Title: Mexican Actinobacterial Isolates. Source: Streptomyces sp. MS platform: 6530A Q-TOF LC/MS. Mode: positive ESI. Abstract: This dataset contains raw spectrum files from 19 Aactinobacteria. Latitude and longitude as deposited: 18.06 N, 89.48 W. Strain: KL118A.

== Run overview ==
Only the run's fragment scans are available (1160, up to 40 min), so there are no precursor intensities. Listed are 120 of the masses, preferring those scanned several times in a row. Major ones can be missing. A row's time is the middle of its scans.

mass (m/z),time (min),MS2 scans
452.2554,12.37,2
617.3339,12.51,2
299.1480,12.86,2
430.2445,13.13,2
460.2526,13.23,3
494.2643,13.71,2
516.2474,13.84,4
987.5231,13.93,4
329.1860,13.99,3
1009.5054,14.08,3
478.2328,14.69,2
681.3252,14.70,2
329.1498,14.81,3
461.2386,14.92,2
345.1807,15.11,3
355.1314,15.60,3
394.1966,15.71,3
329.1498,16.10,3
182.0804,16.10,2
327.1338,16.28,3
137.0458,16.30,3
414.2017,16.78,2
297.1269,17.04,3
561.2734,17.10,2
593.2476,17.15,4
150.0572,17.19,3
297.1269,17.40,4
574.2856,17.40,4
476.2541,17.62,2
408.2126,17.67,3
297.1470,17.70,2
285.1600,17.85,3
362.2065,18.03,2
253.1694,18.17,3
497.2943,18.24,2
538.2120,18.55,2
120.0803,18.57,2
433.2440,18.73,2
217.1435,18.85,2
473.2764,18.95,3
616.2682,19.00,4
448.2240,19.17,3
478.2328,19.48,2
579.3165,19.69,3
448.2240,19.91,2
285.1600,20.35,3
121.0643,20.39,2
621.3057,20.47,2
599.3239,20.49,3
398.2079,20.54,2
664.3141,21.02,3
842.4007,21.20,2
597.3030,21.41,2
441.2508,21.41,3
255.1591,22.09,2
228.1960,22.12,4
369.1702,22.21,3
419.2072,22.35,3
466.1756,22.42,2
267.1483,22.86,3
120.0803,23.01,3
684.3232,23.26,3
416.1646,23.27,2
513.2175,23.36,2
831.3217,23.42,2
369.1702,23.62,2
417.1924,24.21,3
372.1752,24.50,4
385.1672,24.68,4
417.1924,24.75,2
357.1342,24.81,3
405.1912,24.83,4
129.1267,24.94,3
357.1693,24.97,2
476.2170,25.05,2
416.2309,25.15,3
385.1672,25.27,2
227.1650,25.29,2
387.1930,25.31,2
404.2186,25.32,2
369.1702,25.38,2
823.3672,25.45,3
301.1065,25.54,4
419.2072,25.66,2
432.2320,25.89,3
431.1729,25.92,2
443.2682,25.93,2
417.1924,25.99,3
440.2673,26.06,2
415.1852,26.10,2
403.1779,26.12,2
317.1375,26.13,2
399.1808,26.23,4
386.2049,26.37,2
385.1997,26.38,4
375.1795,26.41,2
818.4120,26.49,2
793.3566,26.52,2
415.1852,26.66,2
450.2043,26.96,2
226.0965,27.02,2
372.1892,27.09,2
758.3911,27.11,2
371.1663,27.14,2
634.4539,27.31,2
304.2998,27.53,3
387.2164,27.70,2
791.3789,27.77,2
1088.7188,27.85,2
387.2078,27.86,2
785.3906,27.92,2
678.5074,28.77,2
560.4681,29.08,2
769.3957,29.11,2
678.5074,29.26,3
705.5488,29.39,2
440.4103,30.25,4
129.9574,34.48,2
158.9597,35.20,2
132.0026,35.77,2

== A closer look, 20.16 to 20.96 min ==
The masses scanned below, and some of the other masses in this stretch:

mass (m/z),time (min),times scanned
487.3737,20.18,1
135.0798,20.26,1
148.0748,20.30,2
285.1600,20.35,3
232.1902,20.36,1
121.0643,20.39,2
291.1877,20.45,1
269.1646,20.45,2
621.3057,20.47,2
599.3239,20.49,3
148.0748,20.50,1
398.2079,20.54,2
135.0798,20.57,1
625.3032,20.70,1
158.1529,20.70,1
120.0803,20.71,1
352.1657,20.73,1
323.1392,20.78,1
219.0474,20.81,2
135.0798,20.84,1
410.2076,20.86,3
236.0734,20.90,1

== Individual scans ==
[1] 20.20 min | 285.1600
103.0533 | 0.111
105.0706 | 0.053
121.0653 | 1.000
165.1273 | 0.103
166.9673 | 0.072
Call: Ion formula C17H21N2O2+; adduct and structure open. Estimated probability 0.99.
Peak assignments:
- 165.1273: C11H17O+
- 121.0653: C8H9O+
- 105.0706: C8H9+
- 103.0533: C8H7+

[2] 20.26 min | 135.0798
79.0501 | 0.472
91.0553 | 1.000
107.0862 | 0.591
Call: Ion formula C9H11O+; adduct and structure open. Estimated probability 1.00.
Candidates for C9H10O [M+H]+, with the chance of each:
- 2-Phenylpropanal, CC(C=O)c1ccccc1: 0.10
- Cinnamic alcohol, OCC=Cc1ccccc1: 0.08
- something else: 0.82
Peak assignments:
- 107.0862: C8H11+ loss of CO
- 91.0553: C7H7+ loss of C2H4O

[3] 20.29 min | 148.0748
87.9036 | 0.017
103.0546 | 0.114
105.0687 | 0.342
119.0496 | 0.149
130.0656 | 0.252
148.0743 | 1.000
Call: Ion formula C9H10NO+; adduct and structure open. Estimated probability 1.00.
Peak assignments:
- 148.0743: precursor
- 130.0656: C9H8N+ loss of H2O
- 119.0496: C8H7O+ loss of CH3N
- 105.0687: C8H9+ loss of HNCO
- 103.0546: C8H7+ loss of CH3NO

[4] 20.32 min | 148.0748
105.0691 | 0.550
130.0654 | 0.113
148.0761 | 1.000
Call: Likely formula C9H9NO ([M+H]+, ion C9H10NO+). Estimated probability 0.86.
Candidates for C9H9NO [M+H]+, with the chance of each:
- 2-phenylethyl isocyanate, O=C=NCCc1ccccc1: 0.35
- something else: 0.65
Peak assignments:
- 148.0761: precursor
- 130.0654: C9H8N+ loss of H2O
- 105.0691: C8H9+ loss of HNCO

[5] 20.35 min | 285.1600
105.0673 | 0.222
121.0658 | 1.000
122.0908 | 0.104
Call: Likely formula C17H20N2O2 ([M+H]+, ion C17H21N2O2+). Estimated probability 0.88.
Peak assignments:
- 121.0658: C8H9O+
- 105.0673: C3H9N2O2+

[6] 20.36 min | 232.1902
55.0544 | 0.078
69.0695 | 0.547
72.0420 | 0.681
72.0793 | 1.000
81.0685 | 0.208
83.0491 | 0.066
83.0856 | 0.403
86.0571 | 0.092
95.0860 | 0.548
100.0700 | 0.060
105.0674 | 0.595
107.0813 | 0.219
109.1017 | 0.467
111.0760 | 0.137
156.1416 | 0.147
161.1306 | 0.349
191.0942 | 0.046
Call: Ion formula probably C12H26NO3+. Estimated probability 0.73.
Peak assignments:
- 161.1306: C12H17+
- 109.1017: C8H13+
- 95.0860: C7H11+
- 83.0856: C6H11+
- 83.0491: C5H7O+
- 81.0685: C6H9+
- 72.0793: C4H10N+
- 69.0695: C5H9+
- 55.0544: C4H7+

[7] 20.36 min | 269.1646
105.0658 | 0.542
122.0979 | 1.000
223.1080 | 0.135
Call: Likely 1,3-Diphenethylurea, O=C(NCCc1ccccc1)NCCc1ccccc1 (C17H20N2O, [M+H]+). Estimated probability 0.83. Class: Benzene and substituted derivatives.
Candidates for C17H20N2O [M+H]+, with the chance of each:
- 1,3-Diphenethylurea, O=C(NCCc1ccccc1)NCCc1ccccc1: 0.83
- something else: 0.17
Peak assignments:
- 122.0979: C8H12N+ (piece *NCCc1ccccc1)

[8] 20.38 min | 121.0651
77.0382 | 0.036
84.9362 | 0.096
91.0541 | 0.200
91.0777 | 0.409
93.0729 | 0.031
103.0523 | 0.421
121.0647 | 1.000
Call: Ion formula C8H9O+; adduct and structure open. Estimated probability 1.00.
Peak assignments:
- 121.0647: precursor
- 103.0523: C8H7+ loss of H2O
- 91.0541: C7H7+ loss of CH2O
- 77.0382: C6H5+ loss of C2H4O

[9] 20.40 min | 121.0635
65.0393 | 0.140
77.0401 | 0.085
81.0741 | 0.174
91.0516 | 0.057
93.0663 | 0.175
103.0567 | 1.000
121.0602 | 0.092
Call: Ion formula C8H9O+; adduct and structure open. A better scan would help confirm this.

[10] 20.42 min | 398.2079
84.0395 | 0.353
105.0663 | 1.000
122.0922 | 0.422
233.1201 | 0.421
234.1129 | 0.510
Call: Likely formula C22H27N3O4 ([M+H]+, ion C22H28N3O4+). Estimated probability 0.75.
Candidates for C22H27N3O4 [M+H]+, with the chance of each:
- NC(CCC(=O)NCCc1ccccc1)C(=O)NC(Cc1ccccc1)C(=O)O (in silico): 0.06
- NC(Cc1ccccc1)C(=O)NC(CCC(=O)O)C(=O)NCCc1ccccc1 (in silico): 0.05
- something else: 0.89
Peak assignments:
- 234.1129: C13H16NO3+
- 122.0922: C3H12N3O2+
- 105.0663: C3H9N2O2+

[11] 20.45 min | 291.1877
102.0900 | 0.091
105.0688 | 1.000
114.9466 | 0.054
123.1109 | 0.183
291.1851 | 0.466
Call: Ion formula probably C20H23N2+. Estimated probability 0.64.
Peak assignments:
- 291.1851: precursor
- 105.0688: C8H9+

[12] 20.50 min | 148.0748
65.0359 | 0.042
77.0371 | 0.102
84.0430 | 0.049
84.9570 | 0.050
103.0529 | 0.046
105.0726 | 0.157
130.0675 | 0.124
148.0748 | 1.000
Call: Ion formula C9H10NO+; adduct and structure open. A better scan would help confirm this.

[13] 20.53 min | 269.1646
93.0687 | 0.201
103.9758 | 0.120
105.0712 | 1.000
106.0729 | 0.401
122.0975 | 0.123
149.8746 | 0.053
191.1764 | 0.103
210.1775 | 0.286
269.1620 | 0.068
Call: Likely 1,3-Diphenethylurea, O=C(NCCc1ccccc1)NCCc1ccccc1 (C17H20N2O, [M+H]+). A better scan would help confirm this. Estimated probability 0.77.
Candidates for C17H20N2O [M+H]+, with the chance of each:
- 1,3-Diphenethylurea, O=C(NCCc1ccccc1)NCCc1ccccc1: 0.77
- something else: 0.23
Peak assignments:
- 269.1620: precursor
- 122.0975: C8H12N+ (piece *NCCc1ccccc1)
- 105.0712: C8H9+ (piece *CCc1ccccc1)
- 93.0687: C7H9+ (piece *Cc1ccccc1)

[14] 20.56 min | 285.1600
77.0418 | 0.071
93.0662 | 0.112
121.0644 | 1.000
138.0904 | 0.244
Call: Likely formula C17H20N2O2 ([M+H]+, ion C17H21N2O2+). Estimated probability 0.86.
Peak assignments:
- 138.0904: C8H12NO+
- 121.0644: C8H9O+
- 93.0662: C2H9N2O2+

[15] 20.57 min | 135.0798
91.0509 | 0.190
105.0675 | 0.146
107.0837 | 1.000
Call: Likely formula C9H10O ([M+H]+, ion C9H11O+). Estimated probability 0.88.
Candidates for C9H10O [M+H]+, with the chance of each:
- 3,4-Dimethylbenzaldehyde, Cc1ccc(C=O)cc1C: 0.15
- 2,4-Dimethylbenzaldehyde, Cc1ccc(C=O)c(C)c1: 0.07
- 3,5-Dimethylbenzaldehyde, Cc1cc(C)cc(C=O)c1: 0.04
- something else: 0.74
Peak assignments:
- 107.0837: C8H11+ loss of CO

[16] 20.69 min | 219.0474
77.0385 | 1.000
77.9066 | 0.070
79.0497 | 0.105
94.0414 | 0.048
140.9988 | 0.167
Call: Tentatively Diphenylsulfone, O=S(=O)(c1ccccc1)c1ccccc1 (C12H10O2S, [M+H]+). Estimated probability 0.69. Class: Benzene and substituted derivatives.
Candidates for C12H10O2S [M+H]+, with the chance of each:
- Diphenylsulfone, O=S(=O)(c1ccccc1)c1ccccc1: 0.69
- something else: 0.31
Peak assignments:
- 140.9988: C6H5O2S+ loss of C6H6
- 77.0385: C6H5+

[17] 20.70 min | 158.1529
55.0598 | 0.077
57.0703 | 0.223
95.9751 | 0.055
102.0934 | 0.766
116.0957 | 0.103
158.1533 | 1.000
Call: Ion formula C9H20NO+; adduct and structure open. A better scan would help confirm this.

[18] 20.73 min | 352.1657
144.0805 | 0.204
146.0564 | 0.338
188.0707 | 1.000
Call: [M+H]+ of C20H21N3O3; a weak lead is H-phe-trp-oh, NC(Cc1ccccc1)C(=O)NC(Cc1c[nH]c2ccccc12)C(=O)O or something close to it. Estimated probability 0.60.
Candidates for C20H21N3O3 [M+H]+, with the chance of each:
- H-phe-trp-oh, NC(Cc1ccccc1)C(=O)NC(Cc1c[nH]c2ccccc12)C(=O)O: 0.13
- something else: 0.87
Peak assignments:
- 188.0707: C11H10NO2+
- 146.0564: C4H8N3O3+
- 144.0805: C10H10N+

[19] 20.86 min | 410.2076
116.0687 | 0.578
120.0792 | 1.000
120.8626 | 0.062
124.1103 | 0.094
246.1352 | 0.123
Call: [M+H]+ of C23H27N3O4; a weak lead is Phe-Phe-Pro, NC(Cc1ccccc1)C(=O)NC(Cc1ccccc1)C(=O)N1CCCC1C(=O)O or something close to it. Estimated probability 0.56.
Peak assignments:
- 124.1103: C8H14N+
- 120.0792: C8H10N+
- 116.0687: C5H10NO2+

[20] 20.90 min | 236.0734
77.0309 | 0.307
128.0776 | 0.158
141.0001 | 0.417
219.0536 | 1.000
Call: Ion formula C12H14NO2S+; adduct and structure open. A better scan would help confirm this. Some main peaks are unassigned, so the spectrum may be mixed.

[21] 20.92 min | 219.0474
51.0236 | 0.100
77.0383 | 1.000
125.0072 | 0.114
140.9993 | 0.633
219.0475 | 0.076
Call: [M+H]+ of C12H10O2S: Diphenylsulfone, O=S(=O)(c1ccccc1)c1ccccc1. Estimated probability 0.91.
Candidates for C12H10O2S [M+H]+, with the chance of each:
- Diphenylsulfone, O=S(=O)(c1ccccc1)c1ccccc1: 0.91
- something else: 0.09
Peak assignments:
- 219.0475: precursor
- 140.9993: C6H5O2S+ (piece *S(=O)(=O)c1ccccc1)
- 125.0072: C6H5OS+ loss of C6H6O
- 77.0383: C6H5+ phenyl
- 51.0236: C4H3+

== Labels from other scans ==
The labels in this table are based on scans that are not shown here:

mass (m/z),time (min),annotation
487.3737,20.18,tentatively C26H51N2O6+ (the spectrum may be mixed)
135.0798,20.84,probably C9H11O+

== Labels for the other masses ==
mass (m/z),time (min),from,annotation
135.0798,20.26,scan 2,C9H11O+
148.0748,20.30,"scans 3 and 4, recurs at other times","probably C9H9NO [M+H]+ (perhaps background, or a peak's tail)"
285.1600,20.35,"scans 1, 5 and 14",probably C17H20N2O2 [M+H]+
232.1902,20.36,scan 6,tentatively C12H26NO3+
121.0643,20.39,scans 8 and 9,C8H9O+
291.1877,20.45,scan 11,tentatively C20H23N2+
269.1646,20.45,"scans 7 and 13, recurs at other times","likely 1,3-Diphenethylurea, C17H20N2O [M+H]+ (perhaps background, or a peak's tail)"
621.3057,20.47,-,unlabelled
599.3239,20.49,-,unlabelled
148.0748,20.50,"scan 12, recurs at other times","probably C9H10NO+ (perhaps background, or a peak's tail)"
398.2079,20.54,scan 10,probably C22H27N3O4 [M+H]+
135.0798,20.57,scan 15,probably C9H10O [M+H]+
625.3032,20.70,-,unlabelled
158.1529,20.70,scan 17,probably C9H20NO+
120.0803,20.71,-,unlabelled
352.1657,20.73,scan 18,"tentatively H-phe-trp-oh or an isomer, C20H21N3O3 [M+H]+"
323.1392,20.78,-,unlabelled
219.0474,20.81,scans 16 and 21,"Diphenylsulfone, C12H10O2S [M+H]+, usually a lab contaminant"
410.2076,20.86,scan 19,"tentatively Phe-Phe-Pro or an isomer, C23H27N3O4 [M+H]+"
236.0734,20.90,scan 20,probably C12H14NO2S+ (the spectrum may be mixed)